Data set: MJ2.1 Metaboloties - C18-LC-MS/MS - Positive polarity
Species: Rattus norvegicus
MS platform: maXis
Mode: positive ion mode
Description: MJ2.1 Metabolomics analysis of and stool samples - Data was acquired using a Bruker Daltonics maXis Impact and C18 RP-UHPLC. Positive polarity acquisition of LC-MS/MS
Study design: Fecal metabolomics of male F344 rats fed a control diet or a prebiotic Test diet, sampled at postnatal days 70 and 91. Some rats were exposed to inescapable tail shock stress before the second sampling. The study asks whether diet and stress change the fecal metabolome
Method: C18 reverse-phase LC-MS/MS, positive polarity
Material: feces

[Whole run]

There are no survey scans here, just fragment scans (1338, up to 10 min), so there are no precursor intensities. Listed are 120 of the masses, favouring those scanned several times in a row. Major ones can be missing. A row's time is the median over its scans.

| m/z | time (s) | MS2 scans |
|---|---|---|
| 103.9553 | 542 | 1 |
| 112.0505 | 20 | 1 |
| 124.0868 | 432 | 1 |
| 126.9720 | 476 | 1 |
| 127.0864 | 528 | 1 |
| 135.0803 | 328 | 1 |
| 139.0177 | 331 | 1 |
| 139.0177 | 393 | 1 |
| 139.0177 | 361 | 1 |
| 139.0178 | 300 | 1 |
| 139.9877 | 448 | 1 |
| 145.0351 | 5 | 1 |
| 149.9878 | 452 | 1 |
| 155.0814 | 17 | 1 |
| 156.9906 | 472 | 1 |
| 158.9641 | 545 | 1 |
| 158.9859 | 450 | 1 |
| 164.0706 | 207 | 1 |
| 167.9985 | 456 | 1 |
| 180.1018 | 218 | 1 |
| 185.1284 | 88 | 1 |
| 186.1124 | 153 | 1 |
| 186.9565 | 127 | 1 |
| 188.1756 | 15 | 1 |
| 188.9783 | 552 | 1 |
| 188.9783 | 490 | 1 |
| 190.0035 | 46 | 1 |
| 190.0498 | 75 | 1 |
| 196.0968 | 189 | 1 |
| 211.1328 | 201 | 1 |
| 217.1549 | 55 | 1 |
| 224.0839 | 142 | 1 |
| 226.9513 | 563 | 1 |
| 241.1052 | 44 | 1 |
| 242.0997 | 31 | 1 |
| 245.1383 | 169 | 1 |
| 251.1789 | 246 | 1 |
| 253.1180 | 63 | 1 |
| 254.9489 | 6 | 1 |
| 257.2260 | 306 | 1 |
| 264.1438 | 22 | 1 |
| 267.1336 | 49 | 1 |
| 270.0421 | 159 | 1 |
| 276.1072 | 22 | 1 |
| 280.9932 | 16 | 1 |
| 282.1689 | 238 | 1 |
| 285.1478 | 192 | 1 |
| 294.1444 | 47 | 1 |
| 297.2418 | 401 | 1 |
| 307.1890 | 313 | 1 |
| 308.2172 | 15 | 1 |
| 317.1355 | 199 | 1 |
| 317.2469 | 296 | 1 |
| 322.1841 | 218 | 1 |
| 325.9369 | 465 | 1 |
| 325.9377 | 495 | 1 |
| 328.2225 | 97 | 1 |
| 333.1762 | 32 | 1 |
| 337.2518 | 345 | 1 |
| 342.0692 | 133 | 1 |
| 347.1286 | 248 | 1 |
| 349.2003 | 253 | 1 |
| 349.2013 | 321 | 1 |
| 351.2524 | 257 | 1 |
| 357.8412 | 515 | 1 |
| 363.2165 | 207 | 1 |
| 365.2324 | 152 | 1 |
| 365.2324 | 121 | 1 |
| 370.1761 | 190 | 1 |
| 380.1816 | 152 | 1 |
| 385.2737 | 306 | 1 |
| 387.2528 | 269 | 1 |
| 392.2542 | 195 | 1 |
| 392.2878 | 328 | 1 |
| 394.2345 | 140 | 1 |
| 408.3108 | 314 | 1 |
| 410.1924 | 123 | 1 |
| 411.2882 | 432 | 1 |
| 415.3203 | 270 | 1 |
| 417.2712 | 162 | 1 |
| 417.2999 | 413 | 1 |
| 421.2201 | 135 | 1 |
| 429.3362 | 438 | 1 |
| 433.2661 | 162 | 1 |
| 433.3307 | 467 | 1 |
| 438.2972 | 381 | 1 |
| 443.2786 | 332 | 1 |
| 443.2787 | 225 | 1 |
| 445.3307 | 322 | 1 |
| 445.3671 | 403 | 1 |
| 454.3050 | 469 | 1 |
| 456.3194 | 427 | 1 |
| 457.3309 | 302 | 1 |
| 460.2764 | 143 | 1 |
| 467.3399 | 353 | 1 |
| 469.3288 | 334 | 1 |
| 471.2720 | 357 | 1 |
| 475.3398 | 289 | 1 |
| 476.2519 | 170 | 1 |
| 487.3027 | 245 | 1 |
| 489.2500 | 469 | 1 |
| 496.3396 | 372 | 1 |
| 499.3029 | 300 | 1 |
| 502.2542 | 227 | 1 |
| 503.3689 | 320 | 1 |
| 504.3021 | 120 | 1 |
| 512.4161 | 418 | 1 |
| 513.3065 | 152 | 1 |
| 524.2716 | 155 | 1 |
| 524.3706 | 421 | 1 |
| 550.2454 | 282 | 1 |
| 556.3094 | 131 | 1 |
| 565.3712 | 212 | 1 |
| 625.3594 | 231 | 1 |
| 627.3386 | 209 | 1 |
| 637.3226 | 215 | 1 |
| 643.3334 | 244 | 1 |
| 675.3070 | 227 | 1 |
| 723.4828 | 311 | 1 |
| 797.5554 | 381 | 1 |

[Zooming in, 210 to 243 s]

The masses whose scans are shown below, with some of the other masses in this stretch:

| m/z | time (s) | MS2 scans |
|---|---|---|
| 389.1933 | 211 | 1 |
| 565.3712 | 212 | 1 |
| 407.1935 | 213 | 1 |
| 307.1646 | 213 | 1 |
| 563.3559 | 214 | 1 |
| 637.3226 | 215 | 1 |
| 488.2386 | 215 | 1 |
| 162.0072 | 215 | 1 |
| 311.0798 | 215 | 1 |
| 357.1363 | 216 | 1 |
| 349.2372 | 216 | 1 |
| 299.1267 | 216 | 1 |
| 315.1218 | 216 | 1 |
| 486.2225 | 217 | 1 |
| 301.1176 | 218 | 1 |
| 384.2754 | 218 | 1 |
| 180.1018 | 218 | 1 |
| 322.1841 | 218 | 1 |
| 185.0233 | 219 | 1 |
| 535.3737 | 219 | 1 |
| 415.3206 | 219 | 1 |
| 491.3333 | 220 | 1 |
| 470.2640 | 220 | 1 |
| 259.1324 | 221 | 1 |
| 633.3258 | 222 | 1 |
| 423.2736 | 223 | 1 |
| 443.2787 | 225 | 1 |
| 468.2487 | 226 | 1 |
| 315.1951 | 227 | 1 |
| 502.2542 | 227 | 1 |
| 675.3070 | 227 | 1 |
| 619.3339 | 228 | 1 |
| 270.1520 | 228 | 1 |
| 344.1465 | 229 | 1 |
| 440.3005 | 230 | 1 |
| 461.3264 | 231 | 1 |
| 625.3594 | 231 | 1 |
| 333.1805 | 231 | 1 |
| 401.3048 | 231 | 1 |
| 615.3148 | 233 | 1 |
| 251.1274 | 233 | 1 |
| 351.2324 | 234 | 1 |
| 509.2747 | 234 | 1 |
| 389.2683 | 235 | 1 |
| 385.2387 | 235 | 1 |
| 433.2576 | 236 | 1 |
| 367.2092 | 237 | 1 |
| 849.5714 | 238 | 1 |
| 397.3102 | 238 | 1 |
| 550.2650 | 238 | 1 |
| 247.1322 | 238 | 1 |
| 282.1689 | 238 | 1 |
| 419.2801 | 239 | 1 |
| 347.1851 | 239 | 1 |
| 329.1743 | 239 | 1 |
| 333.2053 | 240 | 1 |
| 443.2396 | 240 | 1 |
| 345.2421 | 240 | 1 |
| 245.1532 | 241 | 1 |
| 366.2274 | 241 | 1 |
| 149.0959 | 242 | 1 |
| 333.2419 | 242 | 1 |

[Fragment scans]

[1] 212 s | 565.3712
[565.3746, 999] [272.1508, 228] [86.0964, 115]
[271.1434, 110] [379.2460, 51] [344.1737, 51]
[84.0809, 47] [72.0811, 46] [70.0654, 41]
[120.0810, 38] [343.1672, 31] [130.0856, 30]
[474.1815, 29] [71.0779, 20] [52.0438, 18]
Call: By mass alone: 120.0810 C8H10N+, 86.0964 C5H12N+, 84.0809 C5H10N+, 72.0811 C4H10N+, 70.0654 C4H8N+. Often a marker: 120.0810 (phenylalanine immonium), 86.0964 (leucine or isoleucine immonium), 84.0809 (lysine or pipecolate immonium); isomers are possible. Formula: undetermined. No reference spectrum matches.

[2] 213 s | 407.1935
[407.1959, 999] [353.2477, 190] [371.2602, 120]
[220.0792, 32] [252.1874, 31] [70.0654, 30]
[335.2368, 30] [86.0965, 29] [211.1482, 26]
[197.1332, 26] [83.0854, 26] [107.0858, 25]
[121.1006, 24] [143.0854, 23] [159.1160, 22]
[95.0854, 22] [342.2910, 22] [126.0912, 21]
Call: Ion formula probably C22H28N2NaO4+. Another ion of the same compound would help confirm this.

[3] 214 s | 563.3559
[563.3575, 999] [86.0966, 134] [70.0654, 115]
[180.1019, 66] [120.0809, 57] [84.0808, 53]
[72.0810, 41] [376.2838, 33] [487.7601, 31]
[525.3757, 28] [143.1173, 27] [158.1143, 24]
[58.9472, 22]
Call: By mass alone: 120.0809 C8H10N+, 86.0966 C5H12N+, 84.0808 C5H10N+, 72.0810 C4H10N+, 70.0654 C4H8N+. Often a marker: 120.0809 (phenylalanine immonium), 86.0966 (leucine or isoleucine immonium), 84.0808 (lysine or pipecolate immonium); isomers are possible. Formula: undetermined. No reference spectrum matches.

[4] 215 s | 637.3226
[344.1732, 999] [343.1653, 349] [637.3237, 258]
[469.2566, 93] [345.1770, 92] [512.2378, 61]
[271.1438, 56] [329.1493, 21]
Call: C34H45N4O8+; most likely C17H22N2O4 as [2M+H]+. No structure assigned. Another ion of the same compound would help confirm this. Confidence 0.84.
Peak formulas, by exact mass: 637.3237 = precursor; 512.2378 = C27H34N3O7+; 344.1732 = C19H24N2O4+•; 343.1653 = C19H23N2O4+; 271.1438 = C16H19N2O2+

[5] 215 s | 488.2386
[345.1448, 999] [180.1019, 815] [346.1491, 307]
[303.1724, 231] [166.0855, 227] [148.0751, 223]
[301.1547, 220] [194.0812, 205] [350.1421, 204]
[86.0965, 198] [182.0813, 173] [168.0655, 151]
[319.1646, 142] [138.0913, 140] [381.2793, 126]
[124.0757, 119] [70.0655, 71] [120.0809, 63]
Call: Ion formula probably C25H34N3O7+. This scan alone may not settle the call. Confidence 0.75.
Peak formulas, by exact mass: 345.1448 = C18H21N2O5+; 319.1646 = C17H23N2O4+; 303.1724 = C20H21N3+•; 301.1547 = C17H21N2O3+; 194.0812 = C10H12NO3+; 182.0813 = C9H12NO3+; 180.1019 = C10H14NO2+; 168.0655 = C8H10NO3+; 166.0855 = C9H12NO2+; 148.0751 = C9H10NO+; 138.0913 = C8H12NO+; 124.0757 = C7H10NO+; 120.0809 = C8H10N+; 86.0965 = C5H12N+; 70.0655 = C4H8N+

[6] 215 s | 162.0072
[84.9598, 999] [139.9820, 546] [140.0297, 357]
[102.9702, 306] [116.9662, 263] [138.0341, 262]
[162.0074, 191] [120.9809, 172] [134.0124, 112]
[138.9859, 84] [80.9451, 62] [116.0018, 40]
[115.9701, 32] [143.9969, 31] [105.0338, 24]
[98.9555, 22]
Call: Reads as inorganic or metal-containing ion. Confidence 0.80.

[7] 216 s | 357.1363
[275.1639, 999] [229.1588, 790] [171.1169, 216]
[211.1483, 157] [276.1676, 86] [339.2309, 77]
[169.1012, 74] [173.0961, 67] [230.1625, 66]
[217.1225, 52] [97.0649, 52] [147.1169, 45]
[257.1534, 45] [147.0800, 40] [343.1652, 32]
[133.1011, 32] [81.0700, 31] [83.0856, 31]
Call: Ranked ion formulas (unconfirmed): C17H25O6S+, score 0.57. Top candidate: [M+H]+ of C17H24O6S. Under C17H25O6S+: assigned product ions: 275.1639 C17H23O3+, 257.1534 C17H21O2+, 229.1588 C16H21O+, 217.1225 C14H17O2+, 211.1483 C16H19+, 173.0961 C12H13O+, 171.1169 C13H15+, 169.1012 C13H13+, 147.1169 C11H15+, 147.0800 C10H11O+, 97.0649 C6H9O+. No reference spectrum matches.

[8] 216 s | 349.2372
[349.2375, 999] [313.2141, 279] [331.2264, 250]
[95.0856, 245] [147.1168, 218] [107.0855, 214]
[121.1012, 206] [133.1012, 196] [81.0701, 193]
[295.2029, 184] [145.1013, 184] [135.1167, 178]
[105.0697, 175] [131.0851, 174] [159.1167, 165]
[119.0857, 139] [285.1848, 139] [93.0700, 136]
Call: Composition C21H33O4+; not identified further. Confidence 1.00.
Peak formulas, by exact mass: 349.2375 = precursor; 331.2264 = C21H31O3+; 285.1848 = C19H25O2+; 159.1167 = C12H15+; 147.1168 = C11H15+; 145.1013 = C11H13+; 135.1167 = C10H15+; 133.1012 = C10H13+; 131.0851 = C10H11+; 121.1012 = C9H13+; 119.0857 = C9H11+; 107.0855 = C8H11+; 105.0697 = C8H9+; 95.0856 = C7H11+; 93.0700 = C7H9+; 81.0701 = C6H9+

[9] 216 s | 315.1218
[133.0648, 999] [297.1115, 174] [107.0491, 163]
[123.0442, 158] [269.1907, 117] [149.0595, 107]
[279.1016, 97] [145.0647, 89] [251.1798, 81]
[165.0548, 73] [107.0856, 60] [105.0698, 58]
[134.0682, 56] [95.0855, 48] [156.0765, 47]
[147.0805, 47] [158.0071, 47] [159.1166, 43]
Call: C18H19O5+; most likely C18H18O5 as [M+H]+. No structure assigned. Confidence 0.86.
Peak formulas, by exact mass: 297.1115 = C18H17O4+; 279.1016 = C18H15O3+; 165.0548 = C9H9O3+; 159.1166 = C12H15+; 149.0595 = C9H9O2+; 147.0805 = C10H11O+; 145.0647 = C10H9O+; 133.0648 = C9H9O+; 123.0442 = C7H7O2+; 107.0856 = C8H11+; 107.0491 = C7H7O+; 105.0698 = C8H9+; 95.0855 = C7H11+
Possible structures for C18H18O5 [M+H]+ (probability): 5-Hydroxyenterolactone, O=C1OCC(Cc2cccc(O)c2)C1Cc1cc(O)cc(O)c1 18%; 6-Hydroxyenterolactone, O=C1OCC(Cc2cccc(O)c2)C1Cc1cc(O)ccc1O 6%; 4'-Hydroxyenterolactone, O=C1OCC(Cc2ccc(O)c(O)c2)C1Cc1cccc(O)c1 6%; 2-Hydroxyenterolactone, O=C1OCC(Cc2cccc(O)c2)C1Cc1cccc(O)c1O 4%; 4-Hydroxyenterolactone, O=C1OCC(Cc2cccc(O)c2)C1Cc1ccc(O)c(O)c1 3%; something else 63%

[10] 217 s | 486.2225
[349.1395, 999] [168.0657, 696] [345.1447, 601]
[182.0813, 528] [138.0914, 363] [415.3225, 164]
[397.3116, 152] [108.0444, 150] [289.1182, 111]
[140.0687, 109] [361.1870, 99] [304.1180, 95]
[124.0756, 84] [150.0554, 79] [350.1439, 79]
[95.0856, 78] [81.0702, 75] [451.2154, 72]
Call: By mass alone: 168.0657 C8H10NO3+, 138.0914 C8H12NO+, 108.0444 C6H6NO+, 95.0856 C7H11+, 81.0702 C6H9+. Formula: undetermined. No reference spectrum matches.

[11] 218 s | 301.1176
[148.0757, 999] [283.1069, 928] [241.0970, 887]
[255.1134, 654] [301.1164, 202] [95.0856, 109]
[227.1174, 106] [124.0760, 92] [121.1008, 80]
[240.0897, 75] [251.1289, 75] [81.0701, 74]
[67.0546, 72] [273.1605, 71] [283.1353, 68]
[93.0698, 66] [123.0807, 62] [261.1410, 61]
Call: Ion formula probably C16H17N2O4+. This scan alone may not settle the call. Confidence 0.75.
Peak formulas, by exact mass: 301.1164 = precursor; 283.1069 = C16H15N2O3+; 255.1134 = C15H15N2O2+; 241.0970 = C14H13N2O2+; 227.1174 = C14H15N2O+; 148.0757 = C9H10NO+; 124.0760 = C7H10NO+; 123.0807 = C8H11O+; 121.1008 = C9H13+; 95.0856 = C7H11+; 93.0698 = C7H9+; 81.0701 = C6H9+; 67.0546 = C5H7+

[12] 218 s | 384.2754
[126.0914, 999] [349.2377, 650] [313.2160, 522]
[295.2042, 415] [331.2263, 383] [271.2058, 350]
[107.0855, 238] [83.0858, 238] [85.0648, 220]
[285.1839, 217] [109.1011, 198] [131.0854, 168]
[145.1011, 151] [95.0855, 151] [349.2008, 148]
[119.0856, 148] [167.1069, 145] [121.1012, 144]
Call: Ion formula probably C21H38NO5+. This spectrum alone may not be enough to confirm it. Confidence 0.54.
Peak formulas, by exact mass: 349.2377 = C21H33O4+; 331.2263 = C21H31O3+; 313.2160 = C21H29O2+; 295.2042 = C21H27O+; 285.1839 = C19H25O2+; 271.2058 = C19H27O+; 167.1069 = C10H15O2+; 145.1011 = C11H13+; 131.0854 = C10H11+; 121.1012 = C9H13+; 119.0856 = C9H11+; 109.1011 = C8H13+; 107.0855 = C8H11+; 95.0855 = C7H11+; 85.0648 = C5H9O+; 83.0858 = C6H11+

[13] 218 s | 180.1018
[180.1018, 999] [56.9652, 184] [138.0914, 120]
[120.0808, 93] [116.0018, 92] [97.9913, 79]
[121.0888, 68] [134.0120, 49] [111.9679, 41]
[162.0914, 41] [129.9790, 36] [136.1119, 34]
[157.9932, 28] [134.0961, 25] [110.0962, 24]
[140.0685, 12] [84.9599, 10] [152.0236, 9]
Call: Composition C10H14NO2+; not identified further.

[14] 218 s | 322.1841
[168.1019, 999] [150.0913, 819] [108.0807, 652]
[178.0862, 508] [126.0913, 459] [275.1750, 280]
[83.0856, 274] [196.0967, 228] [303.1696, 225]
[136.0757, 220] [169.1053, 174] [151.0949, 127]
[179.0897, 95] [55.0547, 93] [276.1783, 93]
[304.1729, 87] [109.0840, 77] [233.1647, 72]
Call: Ion formula probably C17H25N2O4+. The selected precursor is its M+1 isotope peak. Confidence 0.72.

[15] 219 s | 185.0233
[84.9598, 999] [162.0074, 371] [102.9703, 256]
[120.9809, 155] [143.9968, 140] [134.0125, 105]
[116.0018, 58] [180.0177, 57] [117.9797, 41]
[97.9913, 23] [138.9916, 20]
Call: Likely calcium adduct ion: CaC5H9N2O3+. Confidence 0.93.

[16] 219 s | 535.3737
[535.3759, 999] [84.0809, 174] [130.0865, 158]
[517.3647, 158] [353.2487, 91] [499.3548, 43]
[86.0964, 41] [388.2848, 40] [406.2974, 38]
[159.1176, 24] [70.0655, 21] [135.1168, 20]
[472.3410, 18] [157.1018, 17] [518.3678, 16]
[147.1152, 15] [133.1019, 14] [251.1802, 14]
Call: C30H51N2O6+; most likely C30H50N2O6 as [M+H]+. No structure assigned. Confidence 0.77. Class: Steroids and steroid derivatives. This scan alone may not settle the call.
Peak formulas, by exact mass: 535.3759 = precursor; 517.3647 = C30H49N2O5+; 499.3548 = C30H47N2O4+; 472.3410 = C29H46NO4+; 388.2848 = C24H38NO3+; 251.1802 = C19H23+; 159.1176 = C12H15+; 157.1018 = C12H13+; 135.1168 = C10H15+; 133.1019 = C10H13+; 130.0865 = C6H12NO2+; 86.0964 = C5H12N+; 84.0809 = C5H10N+; 70.0655 = C4H8N+

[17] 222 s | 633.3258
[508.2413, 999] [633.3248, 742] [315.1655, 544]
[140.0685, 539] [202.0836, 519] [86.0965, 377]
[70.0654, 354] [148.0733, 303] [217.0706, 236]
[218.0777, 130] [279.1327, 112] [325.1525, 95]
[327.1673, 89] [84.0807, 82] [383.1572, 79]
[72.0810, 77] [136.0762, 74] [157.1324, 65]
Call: C33H46N4NaO7+; most likely C33H46N4O7 as [M+Na]+. No structure assigned. Confidence 0.87. Class: Tetrapyrroles and derivatives. Another ion of the same compound would help confirm this.
Peak formulas, by exact mass: 633.3248 = precursor; 508.2413 = C26H35N3NaO6+; 325.1525 = C17H22N2NaO3+; 202.0836 = C10H13NNaO2+; 148.0733 = C7H11NNaO+; 140.0685 = C5H11NNaO2+; 136.0762 = C8H10NO+; 86.0965 = C5H12N+; 84.0807 = C5H10N+; 72.0810 = C4H10N+; 70.0654 = C4H8N+

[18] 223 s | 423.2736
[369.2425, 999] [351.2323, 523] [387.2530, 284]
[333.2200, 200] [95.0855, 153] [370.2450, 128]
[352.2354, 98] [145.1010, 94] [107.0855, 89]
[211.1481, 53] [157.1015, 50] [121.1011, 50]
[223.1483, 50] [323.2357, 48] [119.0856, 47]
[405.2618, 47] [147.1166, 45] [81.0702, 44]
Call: Level 3: related to the [M+H-H2O]+ ion of 3alpha,6beta,7beta,12alpha-Tetrahydroxy-5beta-cholan-24-oic Acid, CC(CCC(=O)O)C1CCC2C3C(O)C(O)C4CC(O)CCC4(C)C3CC(O)C12C, with +O (+15.9949 Da). (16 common, 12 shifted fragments) That gives C24H39O6+. The scaffold is a hypothesis.
Peak formulas, by exact mass: 387.2530 = C24H35O4+; 369.2425 = C24H33O3+; 351.2323 = C24H31O2+; 333.2200 = C24H29O+; 323.2357 = C23H31O+; 223.1483 = C17H19+; 211.1481 = C16H19+; 157.1015 = C12H13+; 147.1166 = C11H15+; 145.1010 = C11H13+; 95.0855 = C7H11+

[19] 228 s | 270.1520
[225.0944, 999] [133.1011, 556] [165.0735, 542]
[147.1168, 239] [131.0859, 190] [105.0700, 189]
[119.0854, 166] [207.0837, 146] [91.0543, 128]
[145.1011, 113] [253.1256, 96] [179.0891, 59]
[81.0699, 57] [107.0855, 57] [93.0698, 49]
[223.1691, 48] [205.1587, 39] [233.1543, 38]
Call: C14H24NO2S+; most likely C14H20O2S as [M+NH4]+. No structure assigned. Confidence 0.74.
Peak formulas, by exact mass: 253.1256 = C14H21O2S+; 225.0944 = C12H17O2S+; 223.1691 = C14H23O2+; 207.0837 = C12H15OS+; 179.0891 = C11H15S+; 165.0735 = C10H13S+; 147.1168 = C11H15+; 145.1011 = C11H13+; 133.1011 = C10H13+; 131.0859 = C10H11+; 119.0854 = C9H11+; 107.0855 = C8H11+; 105.0700 = C8H9+; 93.0698 = C7H9+; 91.0543 = C7H7+; 81.0699 = C6H9+

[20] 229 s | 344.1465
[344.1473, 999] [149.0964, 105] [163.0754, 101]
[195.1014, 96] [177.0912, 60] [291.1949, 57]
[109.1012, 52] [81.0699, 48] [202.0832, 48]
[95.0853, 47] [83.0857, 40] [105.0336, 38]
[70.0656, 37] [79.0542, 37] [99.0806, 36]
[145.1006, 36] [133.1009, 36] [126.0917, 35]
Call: Composition C17H23NNaO5+; not identified further. Another ion of the same compound would help confirm this. Confidence 0.96.
Peak formulas, by exact mass: 344.1473 = precursor; 202.0832 = C10H13NNaO2+; 195.1014 = C11H15O3+; 177.0912 = C11H13O2+; 163.0754 = C10H11O2+; 149.0964 = C10H13O+; 145.1006 = C11H13+; 133.1009 = C10H13+; 126.0917 = C7H12NO+; 109.1012 = C8H13+; 105.0336 = C7H5O+; 99.0806 = C6H11O+; 95.0853 = C7H11+; 83.0857 = C6H11+; 81.0699 = C6H9+; 79.0542 = C6H7+; 70.0656 = C4H8N+

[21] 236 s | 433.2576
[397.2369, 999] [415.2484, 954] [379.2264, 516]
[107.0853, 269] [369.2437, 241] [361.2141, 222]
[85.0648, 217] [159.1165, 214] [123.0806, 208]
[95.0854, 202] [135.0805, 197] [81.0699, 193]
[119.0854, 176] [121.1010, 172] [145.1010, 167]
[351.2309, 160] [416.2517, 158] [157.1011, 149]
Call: Composition C25H37O6+; not identified further. Confidence 1.00.
Peak formulas, by exact mass: 415.2484 = C25H35O5+; 397.2369 = C25H33O4+; 379.2264 = C25H31O3+; 369.2437 = C24H33O3+; 351.2309 = C24H31O2+; 159.1165 = C12H15+; 157.1011 = C12H13+; 145.1010 = C11H13+; 135.0805 = C9H11O+; 123.0806 = C8H11O+; 121.1010 = C9H13+; 119.0854 = C9H11+; 107.0853 = C8H11+; 95.0854 = C7H11+; 85.0648 = C5H9O+; 81.0699 = C6H9+
Possible structures for C25H36O6 [M+H]+ (probability): Erinacine E, CC(C)C1=C2C3CC=C4C(O)C5(O)COC6OC(C4C6(O)C5O)C3(C)CCC2(C)CC1 11%; something else 89%

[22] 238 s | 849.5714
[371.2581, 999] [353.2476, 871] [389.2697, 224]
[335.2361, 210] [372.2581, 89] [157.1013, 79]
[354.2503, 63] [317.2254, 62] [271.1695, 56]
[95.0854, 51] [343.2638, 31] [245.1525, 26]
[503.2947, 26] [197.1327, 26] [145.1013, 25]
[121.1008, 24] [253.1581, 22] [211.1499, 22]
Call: Composition C48H81O12+; not identified further. Confidence 1.00. Class: Steroids and steroid derivatives.
Peak formulas, by exact mass: 389.2697 = C24H37O4+; 371.2581 = C24H35O3+; 353.2476 = C24H33O2+; 335.2361 = C24H31O+; 317.2254 = C24H29+; 271.1695 = C18H23O2+; 157.1013 = C12H13+; 95.0854 = C7H11+

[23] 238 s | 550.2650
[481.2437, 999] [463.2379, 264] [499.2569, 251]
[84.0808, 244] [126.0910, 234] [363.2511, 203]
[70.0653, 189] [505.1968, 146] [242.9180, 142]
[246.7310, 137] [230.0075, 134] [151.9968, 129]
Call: By mass alone: 84.0808 C5H10N+, 70.0653 C4H8N+. Often a marker: 84.0808 (lysine or pipecolate immonium), 70.0653 (proline immonium); isomers are possible. Formula: undetermined. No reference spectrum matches.

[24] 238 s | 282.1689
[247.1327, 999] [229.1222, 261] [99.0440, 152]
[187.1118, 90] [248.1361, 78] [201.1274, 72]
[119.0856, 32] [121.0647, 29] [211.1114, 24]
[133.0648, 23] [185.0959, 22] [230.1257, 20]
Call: C15H24NO4+; most likely C15H20O4 as [M+NH4]+. No structure assigned. Confidence 0.91.
Peak formulas, by exact mass: 247.1327 = C15H19O3+; 229.1222 = C15H17O2+; 201.1274 = C14H17O+; 187.1118 = C13H15O+; 99.0440 = C5H7O2+

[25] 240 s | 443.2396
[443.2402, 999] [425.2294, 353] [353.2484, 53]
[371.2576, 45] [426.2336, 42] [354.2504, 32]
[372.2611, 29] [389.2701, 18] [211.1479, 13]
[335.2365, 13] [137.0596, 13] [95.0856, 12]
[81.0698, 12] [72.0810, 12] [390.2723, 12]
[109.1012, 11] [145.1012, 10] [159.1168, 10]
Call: C24H36NaO6+; most likely C24H36O6 as [M+Na]+. No structure assigned. Confidence 0.93.
Peak formulas, by exact mass: 443.2402 = precursor; 425.2294 = C24H34NaO5+

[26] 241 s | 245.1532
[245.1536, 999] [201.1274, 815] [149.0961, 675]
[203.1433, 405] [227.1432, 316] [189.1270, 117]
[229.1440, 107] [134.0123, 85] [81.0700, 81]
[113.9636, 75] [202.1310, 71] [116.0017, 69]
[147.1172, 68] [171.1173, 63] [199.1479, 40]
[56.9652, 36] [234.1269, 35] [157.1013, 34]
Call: Composition C16H21O2+; not identified further. Confidence 0.98.
Peak formulas, by exact mass: 245.1536 = precursor; 227.1432 = C16H19O+; 203.1433 = C14H19O+; 201.1274 = C14H17O+; 199.1479 = C15H19+; 189.1270 = C13H17O+; 171.1173 = C13H15+; 157.1013 = C12H13+; 149.0961 = C10H13O+; 147.1172 = C11H15+; 81.0700 = C6H9+

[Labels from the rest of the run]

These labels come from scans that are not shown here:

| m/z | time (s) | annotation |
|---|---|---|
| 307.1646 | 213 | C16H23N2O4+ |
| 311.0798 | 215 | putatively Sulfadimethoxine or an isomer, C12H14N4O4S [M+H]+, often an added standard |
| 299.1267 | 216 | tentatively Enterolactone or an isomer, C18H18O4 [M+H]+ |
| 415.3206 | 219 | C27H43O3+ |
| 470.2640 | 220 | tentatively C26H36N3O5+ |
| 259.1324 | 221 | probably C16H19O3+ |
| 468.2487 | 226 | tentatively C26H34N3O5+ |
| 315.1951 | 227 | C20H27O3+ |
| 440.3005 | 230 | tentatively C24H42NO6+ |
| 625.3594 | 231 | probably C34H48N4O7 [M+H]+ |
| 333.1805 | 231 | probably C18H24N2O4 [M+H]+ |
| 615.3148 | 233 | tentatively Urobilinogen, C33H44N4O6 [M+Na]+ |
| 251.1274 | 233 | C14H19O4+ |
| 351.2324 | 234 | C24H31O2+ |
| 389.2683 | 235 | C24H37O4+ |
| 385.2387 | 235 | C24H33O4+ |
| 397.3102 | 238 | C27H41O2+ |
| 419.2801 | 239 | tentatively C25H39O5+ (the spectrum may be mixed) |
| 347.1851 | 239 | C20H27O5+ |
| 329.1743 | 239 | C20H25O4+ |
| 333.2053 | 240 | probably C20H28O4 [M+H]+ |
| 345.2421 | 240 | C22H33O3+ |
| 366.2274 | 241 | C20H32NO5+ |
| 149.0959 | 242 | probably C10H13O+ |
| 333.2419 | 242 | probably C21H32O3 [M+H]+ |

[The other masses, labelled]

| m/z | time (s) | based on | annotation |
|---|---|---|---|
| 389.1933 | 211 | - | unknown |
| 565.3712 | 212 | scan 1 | unknown |
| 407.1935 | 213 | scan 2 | tentatively C22H28N2NaO4+ |
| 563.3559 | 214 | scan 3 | unknown |
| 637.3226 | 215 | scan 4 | probably C17H22N2O4 [2M+H]+ |
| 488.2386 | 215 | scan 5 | tentatively C25H34N3O7+ |
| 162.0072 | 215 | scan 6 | probably an inorganic or metal-containing ion |
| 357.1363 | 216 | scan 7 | unknown |
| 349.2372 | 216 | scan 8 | C21H33O4+ |
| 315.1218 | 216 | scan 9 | probably C18H18O5 [M+H]+ |
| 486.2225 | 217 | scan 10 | unknown |
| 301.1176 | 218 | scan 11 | tentatively C16H17N2O4+ |
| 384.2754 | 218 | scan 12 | tentatively C21H38NO5+ |
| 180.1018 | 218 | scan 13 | probably C10H14NO2+ |
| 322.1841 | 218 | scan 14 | perhaps an isotope peak of C17H25N2O4+ |
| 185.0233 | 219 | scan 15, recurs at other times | probably a calcium adduct ion (perhaps background, or a peak's tail) |
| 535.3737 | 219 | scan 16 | probably C30H50N2O6 [M+H]+ |
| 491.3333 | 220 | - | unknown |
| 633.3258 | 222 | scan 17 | probably C33H46N4O7 [M+Na]+ |
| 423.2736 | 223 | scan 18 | C24H39O6+ |
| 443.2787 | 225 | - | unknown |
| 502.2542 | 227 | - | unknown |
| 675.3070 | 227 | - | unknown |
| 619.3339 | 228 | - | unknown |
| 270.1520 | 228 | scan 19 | probably C14H20O2S [M+NH4]+ |
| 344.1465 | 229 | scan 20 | probably C17H23NNaO5+ |
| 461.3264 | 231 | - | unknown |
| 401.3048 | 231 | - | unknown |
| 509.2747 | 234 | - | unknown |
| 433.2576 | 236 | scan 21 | C25H37O6+ |
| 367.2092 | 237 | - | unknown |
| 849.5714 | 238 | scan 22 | C48H81O12+ |
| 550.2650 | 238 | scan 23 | unknown |
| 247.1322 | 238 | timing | probably [M+H-H2O]+ of the molecule that gives 282.1689 (C15H20O4) |
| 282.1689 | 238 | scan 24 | probably C15H20O4 [M+NH4]+ |
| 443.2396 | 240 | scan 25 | probably C24H36O6 [M+Na]+ |
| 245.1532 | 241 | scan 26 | C16H21O2+ |

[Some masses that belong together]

- At 238 s, 2 masses probably come from one molecule, C15H20O4: 282.1689 [M+NH4]+ and 247.1322 [M+H-H2O]+.